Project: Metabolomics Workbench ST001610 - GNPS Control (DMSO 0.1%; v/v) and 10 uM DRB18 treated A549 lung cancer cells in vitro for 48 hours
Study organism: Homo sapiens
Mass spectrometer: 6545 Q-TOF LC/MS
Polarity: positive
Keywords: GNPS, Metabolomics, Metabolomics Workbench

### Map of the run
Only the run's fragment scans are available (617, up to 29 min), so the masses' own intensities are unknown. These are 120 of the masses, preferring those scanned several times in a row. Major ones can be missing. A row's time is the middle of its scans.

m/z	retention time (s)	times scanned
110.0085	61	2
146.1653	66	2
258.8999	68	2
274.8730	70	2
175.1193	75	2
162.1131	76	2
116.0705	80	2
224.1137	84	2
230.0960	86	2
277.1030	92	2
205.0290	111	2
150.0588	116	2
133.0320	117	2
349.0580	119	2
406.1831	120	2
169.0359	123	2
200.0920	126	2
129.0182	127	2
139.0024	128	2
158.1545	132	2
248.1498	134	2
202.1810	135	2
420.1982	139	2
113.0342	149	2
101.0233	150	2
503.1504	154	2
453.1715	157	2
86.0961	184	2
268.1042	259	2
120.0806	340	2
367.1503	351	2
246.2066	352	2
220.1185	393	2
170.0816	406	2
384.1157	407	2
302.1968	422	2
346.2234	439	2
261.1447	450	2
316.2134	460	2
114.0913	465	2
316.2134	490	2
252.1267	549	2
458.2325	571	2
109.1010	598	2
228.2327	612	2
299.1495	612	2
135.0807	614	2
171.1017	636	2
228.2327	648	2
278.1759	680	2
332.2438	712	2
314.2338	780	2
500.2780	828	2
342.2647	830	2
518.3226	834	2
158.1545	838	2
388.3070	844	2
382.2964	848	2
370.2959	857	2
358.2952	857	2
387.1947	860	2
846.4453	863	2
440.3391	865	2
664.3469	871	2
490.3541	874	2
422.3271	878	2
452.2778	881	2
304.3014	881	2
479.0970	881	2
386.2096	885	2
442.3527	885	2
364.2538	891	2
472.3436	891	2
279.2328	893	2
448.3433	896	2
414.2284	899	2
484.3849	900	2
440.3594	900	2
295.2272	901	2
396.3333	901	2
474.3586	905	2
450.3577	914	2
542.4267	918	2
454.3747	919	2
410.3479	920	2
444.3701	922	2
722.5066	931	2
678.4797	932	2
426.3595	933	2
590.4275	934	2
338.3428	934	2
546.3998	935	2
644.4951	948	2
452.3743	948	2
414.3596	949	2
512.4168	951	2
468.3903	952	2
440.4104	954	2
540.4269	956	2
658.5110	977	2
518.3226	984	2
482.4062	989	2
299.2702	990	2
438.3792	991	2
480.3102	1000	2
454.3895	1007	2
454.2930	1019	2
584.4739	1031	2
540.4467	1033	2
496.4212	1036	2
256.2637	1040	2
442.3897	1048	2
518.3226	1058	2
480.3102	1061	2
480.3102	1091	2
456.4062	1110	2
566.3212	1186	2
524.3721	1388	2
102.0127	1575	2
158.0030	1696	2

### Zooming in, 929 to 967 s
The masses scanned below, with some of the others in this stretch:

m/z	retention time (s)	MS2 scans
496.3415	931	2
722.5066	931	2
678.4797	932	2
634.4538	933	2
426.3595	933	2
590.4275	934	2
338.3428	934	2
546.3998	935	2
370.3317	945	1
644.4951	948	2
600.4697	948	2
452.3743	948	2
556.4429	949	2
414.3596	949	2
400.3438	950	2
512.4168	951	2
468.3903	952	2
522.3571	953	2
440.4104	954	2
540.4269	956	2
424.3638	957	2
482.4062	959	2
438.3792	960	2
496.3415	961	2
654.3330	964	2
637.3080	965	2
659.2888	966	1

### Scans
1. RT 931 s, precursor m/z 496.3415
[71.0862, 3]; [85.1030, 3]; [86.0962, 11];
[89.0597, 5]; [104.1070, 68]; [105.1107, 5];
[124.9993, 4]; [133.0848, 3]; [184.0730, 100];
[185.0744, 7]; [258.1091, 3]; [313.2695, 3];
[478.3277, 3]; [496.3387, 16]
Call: LPC 16:0, C24H50NO7P, [M+H]+; lysophosphatidylcholine by its class-specific fragments.
Annotated peaks:
  86.0962 = C5H12N+
  104.1070 = C5H14NO+
  184.0730 = C5H15NO4P+
  496.3387 = precursor

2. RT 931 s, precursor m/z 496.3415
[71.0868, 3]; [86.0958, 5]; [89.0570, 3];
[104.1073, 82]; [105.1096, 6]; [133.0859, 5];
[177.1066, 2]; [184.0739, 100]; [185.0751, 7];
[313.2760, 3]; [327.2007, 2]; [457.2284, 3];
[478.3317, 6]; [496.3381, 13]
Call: Lipid: LPC 16:0 (C24H50NO7P, [M+H]+).
Annotated peaks:
  86.0958 = C5H12N+
  104.1073 = C5H14NO+
  184.0739 = C5H15NO4P+
  496.3381 = precursor

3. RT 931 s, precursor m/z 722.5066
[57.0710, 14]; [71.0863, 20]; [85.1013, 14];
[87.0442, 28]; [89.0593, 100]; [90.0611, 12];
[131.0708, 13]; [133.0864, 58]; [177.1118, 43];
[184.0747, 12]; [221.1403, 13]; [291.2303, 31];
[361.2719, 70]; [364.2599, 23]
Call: Tentatively CCCCCCCCCc1ccc(OCCOCCOCCOCCOCCOCCOCCOCCOCCOCCOCCO)cc1 or a related isomer (C37H68O12, [M+NH4]+). Estimated probability 0.51.
Annotated peaks:
  71.0863 = C5H11+
  85.1013 = C6H13+
  87.0442 = C4H7O2+
  89.0593 = C4H9O2+
  131.0708 = C6H11O3+
  133.0864 = C6H13O3+
  177.1118 = C8H17O4+
  184.0747 = C12H10NO+
  221.1403 = C13H19NO2+•
  364.2599 = C22H36O4+•
Structure candidates for C37H68O12 [M+NH4]+, most likely first:
  CCCCCCCCCc1ccc(OCCOCCOCCOCCOCCOCCOCCOCCOCCOCCOCCO)cc1 33%
  CCCCCCC(C)(C)c1ccc(OCCOCCOCCOCCOCCOCCOCCOCCOCCOCCOCCO)cc1 9%
  CCC(C)CCC(CC)c1ccc(OCCOCCOCCOCCOCCOCCOCCOCCOCCOCCOCCO)cc1 4%
  none of these 54%

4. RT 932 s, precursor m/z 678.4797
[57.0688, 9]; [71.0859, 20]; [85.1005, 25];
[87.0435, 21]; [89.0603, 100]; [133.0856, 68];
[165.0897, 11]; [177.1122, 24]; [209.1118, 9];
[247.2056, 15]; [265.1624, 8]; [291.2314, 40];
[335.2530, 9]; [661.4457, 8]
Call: C35H68NO11+; most likely C35H64O11 as [M+NH4]+. No structure assigned. Estimated probability 0.95. Likely class: Phenol ethers.
Annotated peaks:
  71.0859 = C5H11+
  85.1005 = C6H13+
  87.0435 = C4H7O2+
  89.0603 = C4H9O2+
  133.0856 = C6H13O3+
  177.1122 = C8H17O4+
  247.2056 = C17H27O+
  291.2314 = C19H31O2+
Structure candidates for C35H64O11 [M+NH4]+, most likely first:
  CCCCCCCCCc1ccc(OCCOCCOCCOCCOCCOCCOCCOCCOCCOCCO)cc1 29%
  CCCCCCC(C)(C)c1ccc(OCCOCCOCCOCCOCCOCCOCCOCCOCCOCCO)cc1 14%
  CC(C)C(C)CC(C)(C)c1ccc(OCCOCCOCCOCCOCCOCCOCCOCCOCCOCCO)cc1 6%
  CC(C)CCCCCCc1ccc(OCCOCCOCCOCCOCCOCCOCCOCCOCCOCCO)cc1 3%
  none of these 48%

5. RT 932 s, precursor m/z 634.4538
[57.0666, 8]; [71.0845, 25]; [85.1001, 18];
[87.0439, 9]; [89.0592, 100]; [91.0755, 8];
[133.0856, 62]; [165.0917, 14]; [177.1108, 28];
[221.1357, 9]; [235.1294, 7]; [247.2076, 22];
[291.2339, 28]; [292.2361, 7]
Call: [M+NH4]+ of C33H60O10; best candidate, uncertain: Nonoxynol-9, CCCCCCCCCc1ccc(OCCOCCOCCOCCOCCOCCOCCOCCOCCO)cc1. This scan alone may not settle the call. Estimated probability 0.60.
Annotated peaks:
  71.0845 = C5H11+
  85.1001 = C6H13+
  87.0439 = C4H7O2+
  89.0592 = C4H9O2+
  91.0755 = C4H11O2+
  133.0856 = C6H13O3+
  165.0917 = C10H13O2+
Structure candidates for C33H60O10 [M+NH4]+, most likely first:
  Nonoxynol-9, CCCCCCCCCc1ccc(OCCOCCOCCOCCOCCOCCOCCOCCOCCO)cc1 60%
  CCC(C)CC(C)(CC)c1ccc(OCCOCCOCCOCCOCCOCCOCCOCCOCCO)cc1 4%
  CCCCCCCCCc1ccccc1OCCOCCOCCOCCOCCOCCOCCOCCOCCO 3%
  CCC(C)CCC(CC)c1ccc(OCCOCCOCCOCCOCCOCCOCCOCCOCCO)cc1 3%
  none of these 30%

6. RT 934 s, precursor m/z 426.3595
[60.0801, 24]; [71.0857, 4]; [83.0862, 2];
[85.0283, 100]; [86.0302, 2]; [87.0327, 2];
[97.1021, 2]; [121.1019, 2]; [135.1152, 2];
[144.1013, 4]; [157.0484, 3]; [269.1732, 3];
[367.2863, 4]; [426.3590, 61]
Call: Composition C25H48NO4+; not identified further. Estimated probability 1.00.
Annotated peaks:
  60.0801 = C3H10N+
  71.0857 = C5H11+
  85.0283 = C4H5O2+
  426.3590 = precursor

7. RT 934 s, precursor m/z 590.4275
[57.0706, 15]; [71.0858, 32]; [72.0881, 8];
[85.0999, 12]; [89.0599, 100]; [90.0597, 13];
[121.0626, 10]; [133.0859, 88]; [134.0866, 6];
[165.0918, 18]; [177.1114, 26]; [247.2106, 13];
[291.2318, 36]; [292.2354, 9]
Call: [M+NH4]+ of C31H56O9; best candidate, uncertain: CCCCCCCCCc1ccc(OCCOCCOCCOCCOCCOCCOCCOCCO)cc1. This scan alone may not settle the call. Estimated probability 0.59.
Annotated peaks:
  57.0706 = C4H9+
  71.0858 = C5H11+
  165.0918 = C10H13O2+
  291.2318 = C19H31O2+
Structure candidates for C31H56O9 [M+NH4]+, most likely first:
  CCCCCCCCCc1ccc(OCCOCCOCCOCCOCCOCCOCCOCCO)cc1 59%
  none of these 41%

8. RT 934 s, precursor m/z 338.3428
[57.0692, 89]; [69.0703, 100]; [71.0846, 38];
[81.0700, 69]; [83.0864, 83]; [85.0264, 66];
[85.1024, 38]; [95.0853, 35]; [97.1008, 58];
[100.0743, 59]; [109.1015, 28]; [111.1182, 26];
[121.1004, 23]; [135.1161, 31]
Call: Tentatively the lipid FA 22:1 amide (C22H43NO, [M+H]+). Estimated probability 0.55.
Annotated peaks:
  57.0692 = C4H9+
  69.0703 = C5H9+
  71.0846 = C5H11+
  81.0700 = C6H9+
  83.0864 = C6H11+
  95.0853 = C7H11+
  97.1008 = C7H13+
  109.1015 = C8H13+
  121.1004 = C9H13+
  135.1161 = C10H15+

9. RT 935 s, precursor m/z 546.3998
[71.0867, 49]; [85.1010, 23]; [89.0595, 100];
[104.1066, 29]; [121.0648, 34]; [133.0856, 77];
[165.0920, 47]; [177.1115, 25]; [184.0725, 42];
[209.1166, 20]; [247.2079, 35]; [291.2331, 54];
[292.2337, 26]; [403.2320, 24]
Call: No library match. No formula scored well. By mass alone: 133.0856 C6H13O3+, 121.0648 C8H9O+, 104.1066 C5H14NO+, 89.0595 C4H9O2+, 85.1010 C6H13+. Often a marker: 133.0856 (polyethylene glycol unit), 104.1066 (choline), 89.0595 (polyethylene glycol unit); isomers are possible.

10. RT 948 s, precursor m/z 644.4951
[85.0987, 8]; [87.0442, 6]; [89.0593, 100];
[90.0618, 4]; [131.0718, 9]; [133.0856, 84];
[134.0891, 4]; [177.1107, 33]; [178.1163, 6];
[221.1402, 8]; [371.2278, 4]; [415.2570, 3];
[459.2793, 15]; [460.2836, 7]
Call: C32H70NO11+; most likely C32H66O11 as [M+NH4]+. No structure assigned. Estimated probability 0.88. Likely class: Organooxygen compounds.
Annotated peaks:
  87.0442 = C4H7O2+
  89.0593 = C4H9O2+
  133.0856 = C6H13O3+
  459.2793 = C20H43O11+
Structure candidates for C32H66O11 [M+NH4]+, most likely first:
  CCCCCCCCCCCCOCCOCCOCCOCCOCCOCCOCCOCCOCCOCCO 37%
  CC(C)CC(C)CC(CC(C)C)OCCOCCOCCOCCOCCOCCOCCOCCOCCOCCO 6%
  CCCCCCCCCCC(C)OCCOCCOCCOCCOCCOCCOCCOCCOCCOCCO (in silico) 4%
  none of these 53%

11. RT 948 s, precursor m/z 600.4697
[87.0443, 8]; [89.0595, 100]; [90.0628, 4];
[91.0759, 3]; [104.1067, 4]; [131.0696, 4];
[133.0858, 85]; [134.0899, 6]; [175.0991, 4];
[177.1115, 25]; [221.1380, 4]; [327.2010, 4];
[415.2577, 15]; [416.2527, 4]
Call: [M+NH4]+ of C30H62O10; probably Polidocanol, CCCCCCCCCCCCOCCOCCOCCOCCOCCOCCOCCOCCOCCO or a near isomer. Estimated probability 0.85. Likely class: Organooxygen compounds.
Annotated peaks:
  87.0443 = C4H7O2+
  89.0595 = C4H9O2+
  131.0696 = C6H11O3+
  133.0858 = C6H13O3+
  177.1115 = C8H17O4+

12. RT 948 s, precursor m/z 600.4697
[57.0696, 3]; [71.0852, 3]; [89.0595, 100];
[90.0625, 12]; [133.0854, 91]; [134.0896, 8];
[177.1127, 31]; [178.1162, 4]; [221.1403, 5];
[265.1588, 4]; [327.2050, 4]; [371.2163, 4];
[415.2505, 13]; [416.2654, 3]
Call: [M+NH4]+ of C30H62O10; probably Polidocanol, CCCCCCCCCCCCOCCOCCOCCOCCOCCOCCOCCOCCOCCO or a near isomer. Estimated probability 0.84. Likely class: Organooxygen compounds.
Annotated peaks:
  89.0595 = C4H9O2+
  133.0854 = C6H13O3+
  177.1127 = C8H17O4+

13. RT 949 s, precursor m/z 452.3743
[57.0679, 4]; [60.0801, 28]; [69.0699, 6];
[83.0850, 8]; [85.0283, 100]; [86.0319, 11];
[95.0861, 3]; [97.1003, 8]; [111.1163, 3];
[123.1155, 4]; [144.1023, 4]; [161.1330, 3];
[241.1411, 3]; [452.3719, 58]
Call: Composition C27H50NO4+; not identified further. Estimated probability 1.00. Likely class: Fatty Acyls.
Annotated peaks:
  60.0801 = C3H10N+
  69.0699 = C5H9+
  83.0850 = C6H11+
  85.0283 = C4H5O2+
  97.1003 = C7H13+
  452.3719 = precursor

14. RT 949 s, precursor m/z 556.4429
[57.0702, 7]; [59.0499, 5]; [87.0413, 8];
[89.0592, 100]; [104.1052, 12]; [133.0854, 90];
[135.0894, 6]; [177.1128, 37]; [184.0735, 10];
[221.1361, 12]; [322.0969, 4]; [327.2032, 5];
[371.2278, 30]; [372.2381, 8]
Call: [M+NH4]+ of C28H58O9; probably Octaethylene glycol monododecyl ether, CCCCCCCCCCCCOCCOCCOCCOCCOCCOCCOCCOCCO or a near isomer. Estimated probability 0.72. Likely class: Organooxygen compounds.
Annotated peaks:
  57.0702 = C4H9+
  59.0499 = C3H7O+
  89.0592 = C4H9O2+
  133.0854 = C6H13O3+
  177.1128 = C8H17O4+
  371.2278 = C16H35O9+

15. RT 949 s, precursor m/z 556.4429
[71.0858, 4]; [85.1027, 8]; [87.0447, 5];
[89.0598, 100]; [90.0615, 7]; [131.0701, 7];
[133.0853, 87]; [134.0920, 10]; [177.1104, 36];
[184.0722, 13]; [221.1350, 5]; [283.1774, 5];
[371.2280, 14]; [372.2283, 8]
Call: [M+NH4]+ of C28H58O9; probably Octaethylene glycol monododecyl ether, CCCCCCCCCCCCOCCOCCOCCOCCOCCOCCOCCOCCO or a near isomer. Estimated probability 0.72.
Annotated peaks:
  87.0447 = C4H7O2+
  89.0598 = C4H9O2+
  131.0701 = C6H11O3+
  133.0853 = C6H13O3+
  371.2280 = C16H35O9+

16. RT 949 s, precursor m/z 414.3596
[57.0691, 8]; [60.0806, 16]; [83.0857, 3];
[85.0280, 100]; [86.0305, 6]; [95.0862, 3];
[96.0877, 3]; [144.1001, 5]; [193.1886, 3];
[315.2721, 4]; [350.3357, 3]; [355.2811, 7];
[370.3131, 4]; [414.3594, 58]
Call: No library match. Tentative formulas, best first: C24H48NO4+, score 0.58. Under C24H48NO4+: assigned ions: 85.0280 C4H5O2+, 60.0806 C3H10N+, 57.0691 C4H9+.

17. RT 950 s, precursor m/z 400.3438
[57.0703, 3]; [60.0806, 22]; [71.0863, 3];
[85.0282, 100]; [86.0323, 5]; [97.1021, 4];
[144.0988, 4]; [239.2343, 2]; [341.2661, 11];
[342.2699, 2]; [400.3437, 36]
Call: Composition C23H46NO4+; not identified further. Estimated probability 1.00. Likely class: Fatty Acyls.
Annotated peaks:
  60.0806 = C3H10N+
  85.0282 = C4H5O2+
  400.3437 = precursor

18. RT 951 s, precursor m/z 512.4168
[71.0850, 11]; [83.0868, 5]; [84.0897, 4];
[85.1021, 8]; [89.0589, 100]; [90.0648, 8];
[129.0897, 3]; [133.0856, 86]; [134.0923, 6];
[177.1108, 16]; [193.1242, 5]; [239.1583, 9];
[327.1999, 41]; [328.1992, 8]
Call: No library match. No formula scored well. By mass alone: 133.0856 C6H13O3+, 71.0850 C5H11+. Often a marker: 133.0856 (polyethylene glycol unit); isomers are possible.

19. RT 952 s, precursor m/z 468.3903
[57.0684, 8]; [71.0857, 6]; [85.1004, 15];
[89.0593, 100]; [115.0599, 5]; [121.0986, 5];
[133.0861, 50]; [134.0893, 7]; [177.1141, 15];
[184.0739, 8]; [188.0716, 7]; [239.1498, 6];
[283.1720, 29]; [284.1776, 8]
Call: C24H54NO7+; most likely C24H50O7 as [M+NH4]+. No structure assigned. Estimated probability 0.78. Likely class: Organooxygen compounds.
Annotated peaks:
  71.0857 = C5H11+
  85.1004 = C6H13+
  239.1498 = C10H23O6+
Structure candidates for C24H50O7 [M+NH4]+, most likely first:
  Hexaethylene glycol monododecyl ether, CCCCCCCCCCCCOCCOCCOCCOCCOCCOCCO 19%
  CCCCCCCCCCC(C)OCCOCCOCCOCCOCCOCCO (in silico) 6%
  CCCCCCCC(CCCC)OCCOCCOCCOCCOCCOCCO 6%
  CCCCCCCCCC(CC)OCCOCCOCCOCCOCCOCCO (in silico) 3%
  none of these 66%

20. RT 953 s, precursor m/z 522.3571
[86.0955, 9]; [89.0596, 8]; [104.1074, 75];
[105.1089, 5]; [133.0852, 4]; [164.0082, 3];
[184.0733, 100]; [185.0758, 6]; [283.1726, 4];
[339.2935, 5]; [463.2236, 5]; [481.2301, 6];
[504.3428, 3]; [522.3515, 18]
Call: Lipid: LPC 18:1 (C26H52NO7P, [M+H]+).
Annotated peaks:
  86.0955 = C5H12N+
  104.1074 = C5H14NO+
  184.0733 = C5H15NO4P+
  522.3515 = precursor

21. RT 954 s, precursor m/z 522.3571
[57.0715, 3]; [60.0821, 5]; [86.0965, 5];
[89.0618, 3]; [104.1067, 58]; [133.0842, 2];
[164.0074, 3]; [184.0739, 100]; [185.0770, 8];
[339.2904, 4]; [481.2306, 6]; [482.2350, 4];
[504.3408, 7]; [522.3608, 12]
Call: LPC 18:1, C26H52NO7P, [M+H]+; lysophosphatidylcholine by its class-specific fragments.
Annotated peaks:
  86.0965 = C5H12N+
  104.1067 = C5H14NO+
  184.0739 = C5H15NO4P+
  522.3608 = precursor

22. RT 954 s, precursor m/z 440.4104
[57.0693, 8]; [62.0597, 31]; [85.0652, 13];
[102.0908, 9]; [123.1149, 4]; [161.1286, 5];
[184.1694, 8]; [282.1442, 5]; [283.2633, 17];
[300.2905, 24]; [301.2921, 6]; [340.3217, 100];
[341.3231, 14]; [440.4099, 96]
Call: C27H54NO3+; most likely C27H53NO3 as [M+H]+. No structure assigned. Estimated probability 0.93.
Annotated peaks:
  57.0693 = C4H9+
  62.0597 = C2H8NO+
  85.0652 = C5H9O+
  102.0908 = C5H12NO+
  184.1694 = C11H22NO+
  283.2633 = C18H35O2+
  300.2905 = C18H38NO2+
  340.3217 = C21H42NO2+
  440.4099 = precursor
Structure candidates for C27H53NO3 [M+H]+, most likely first:
  CCCCCCCCCCCCCCCC(=O)OCCN1C(C)(C)CC(O)CC1(C)C (in silico) 20%
  none of these 80%

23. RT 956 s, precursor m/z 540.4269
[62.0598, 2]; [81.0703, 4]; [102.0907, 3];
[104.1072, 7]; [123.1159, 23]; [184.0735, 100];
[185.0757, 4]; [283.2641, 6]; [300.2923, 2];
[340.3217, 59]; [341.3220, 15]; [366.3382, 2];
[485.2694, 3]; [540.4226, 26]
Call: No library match. Tentative formulas, best first: C31H58NO6+, score 0.69. Under C31H58NO6+: assigned ions: 340.3217 C21H42NO2+, 283.2641 C18H35O2+, 123.1159 C9H15+.

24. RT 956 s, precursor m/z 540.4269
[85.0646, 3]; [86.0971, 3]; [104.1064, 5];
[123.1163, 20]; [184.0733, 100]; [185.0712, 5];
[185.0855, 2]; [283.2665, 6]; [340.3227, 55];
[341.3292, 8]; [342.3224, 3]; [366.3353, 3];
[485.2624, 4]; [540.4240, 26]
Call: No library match. No formula scored well. By mass alone: 123.1163 C9H15+, 104.1064 C5H14NO+.

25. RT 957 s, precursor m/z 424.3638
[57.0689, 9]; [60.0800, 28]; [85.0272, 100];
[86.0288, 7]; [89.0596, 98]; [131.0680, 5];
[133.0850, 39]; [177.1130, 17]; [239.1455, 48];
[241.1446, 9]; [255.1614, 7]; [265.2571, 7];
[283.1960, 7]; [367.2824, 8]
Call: Tentative composition C22H50NO6+. Estimated probability 0.76.
Annotated peaks:
  57.0689 = C4H9+

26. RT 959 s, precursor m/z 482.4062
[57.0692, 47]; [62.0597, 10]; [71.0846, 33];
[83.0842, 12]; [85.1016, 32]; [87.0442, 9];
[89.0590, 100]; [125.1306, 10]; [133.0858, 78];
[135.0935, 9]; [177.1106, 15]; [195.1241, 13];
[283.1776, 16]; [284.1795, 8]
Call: C25H56NO7+; most likely C25H52O7 as [M+NH4]+. No structure assigned. Estimated probability 0.96. Likely class: Organooxygen compounds.
Annotated peaks:
  57.0692 = C4H9+
  71.0846 = C5H11+
  85.1016 = C6H13+
  87.0442 = C4H7O2+

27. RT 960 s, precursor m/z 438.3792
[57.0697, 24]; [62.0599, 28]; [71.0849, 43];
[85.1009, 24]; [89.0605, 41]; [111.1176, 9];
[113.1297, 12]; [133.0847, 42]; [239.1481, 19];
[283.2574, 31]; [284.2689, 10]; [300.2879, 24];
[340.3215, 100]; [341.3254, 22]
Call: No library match. No formula scored well. By mass alone: 85.1009 C6H13+, 71.0849 C5H11+, 62.0599 C2H8NO+, 57.0697 C4H9+.

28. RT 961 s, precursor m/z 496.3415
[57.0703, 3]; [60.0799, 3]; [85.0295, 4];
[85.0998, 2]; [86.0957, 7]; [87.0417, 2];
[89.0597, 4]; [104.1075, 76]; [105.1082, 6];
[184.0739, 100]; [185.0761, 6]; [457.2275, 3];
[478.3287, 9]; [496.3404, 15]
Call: Level 3: LPC 16:0 | C24H50NO7P | [M+H]+. The spectrum gives chain length, not branching or attachment site.
Annotated peaks:
  86.0957 = C5H12N+
  104.1075 = C5H14NO+
  184.0739 = C5H15NO4P+
  478.3287 = C24H49NO6P+
  496.3404 = precursor

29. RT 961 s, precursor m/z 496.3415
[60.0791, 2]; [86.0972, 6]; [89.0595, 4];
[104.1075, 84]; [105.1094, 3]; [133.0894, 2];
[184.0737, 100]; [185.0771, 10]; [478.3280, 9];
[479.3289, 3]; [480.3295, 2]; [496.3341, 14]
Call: lysophosphatidylcholine; LPC 16:0; C24H50NO7P; [M+H]+. The spectrum gives chain length, not branching or attachment site.
Annotated peaks:
  86.0972 = C5H12N+
  104.1075 = C5H14NO+
  184.0737 = C5H15NO4P+
  478.3280 = C24H49NO6P+
  496.3341 = precursor

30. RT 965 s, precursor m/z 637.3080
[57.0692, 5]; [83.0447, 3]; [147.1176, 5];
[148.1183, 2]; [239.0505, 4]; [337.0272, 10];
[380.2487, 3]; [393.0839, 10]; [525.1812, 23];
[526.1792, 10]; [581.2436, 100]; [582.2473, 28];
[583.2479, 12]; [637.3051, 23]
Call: Tentative composition C33H51O8P2+. Estimated probability 0.70.
Annotated peaks:
  57.0692 = C4H9+
  147.1176 = C11H15+
  525.1812 = C25H35O8P2+
  581.2436 = C29H43O8P2+
  637.3051 = precursor
Structure candidates for C33H50O8P2 [M+H]+, most likely first:
  CC(C)(C)c1ccc(OP2(=O)OCC3(CO2)COP(=O)(Oc2ccc(C(C)(C)C)cc2C(C)(C)C)OC3)c(C(C)(C)C)c1 48%
  none of these 52%

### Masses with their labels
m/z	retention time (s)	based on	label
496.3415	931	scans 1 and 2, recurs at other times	LPC 16:0, C24H50NO7P [M+H]+ (perhaps background, or a peak's tail)
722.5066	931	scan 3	tentatively CCCCCCCCCc1ccc(OCCOCCOCCOCCOCCOCCOCCOCCOCCOCCOCCO)cc1 or an isomer, C37H68O12 [M+NH4]+, usually a lab contaminant
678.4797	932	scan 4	probably C35H64O11 [M+NH4]+, in a PEG-type series, so probably a contaminant
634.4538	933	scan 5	tentatively Nonoxynol-9, C33H60O10 [M+NH4]+, usually a lab contaminant
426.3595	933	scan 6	C25H48NO4+
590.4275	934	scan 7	tentatively CCCCCCCCCc1ccc(OCCOCCOCCOCCOCCOCCOCCOCCO)cc1, C31H56O9 [M+NH4]+, usually a lab contaminant
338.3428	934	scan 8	tentatively FA 22:1 amide, C22H43NO [M+H]+, usually a lab contaminant
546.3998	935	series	likely a PEG-type polymer or detergent, one of a series 44.026 Da apart in neutral mass
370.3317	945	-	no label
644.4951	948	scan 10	probably C32H66O11 [M+NH4]+, in a PEG-type series, so probably a contaminant
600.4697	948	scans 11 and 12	likely Polidocanol or an isomer, C30H62O10 [M+NH4]+, usually a lab contaminant
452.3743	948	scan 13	C27H50NO4+
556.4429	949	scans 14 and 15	likely Octaethylene glycol monododecyl ether or an isomer, C28H58O9 [M+NH4]+, usually a lab contaminant
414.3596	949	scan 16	no label
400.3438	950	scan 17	C23H46NO4+
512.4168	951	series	likely a PEG-type polymer or detergent, one of a series 44.026 Da apart in neutral mass
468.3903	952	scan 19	probably C24H50O7 [M+NH4]+, in a PEG-type series, so probably a contaminant
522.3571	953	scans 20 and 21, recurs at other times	LPC 18:1, C26H52NO7P [M+H]+ (perhaps background, or a peak's tail)
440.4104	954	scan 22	probably C27H53NO3 [M+H]+
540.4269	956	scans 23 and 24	no label
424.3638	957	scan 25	tentatively C22H50NO6+, in a PEG-type series, so probably a contaminant
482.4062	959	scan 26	probably C25H52O7 [M+NH4]+, in a PEG-type series, so probably a contaminant
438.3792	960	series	likely a PEG-type polymer or detergent, one of a series 44.026 Da apart in neutral mass
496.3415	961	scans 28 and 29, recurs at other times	LPC 16:0, C24H50NO7P [M+H]+ (perhaps background, or a peak's tail)
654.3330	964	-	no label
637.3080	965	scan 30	tentatively C33H51O8P2+
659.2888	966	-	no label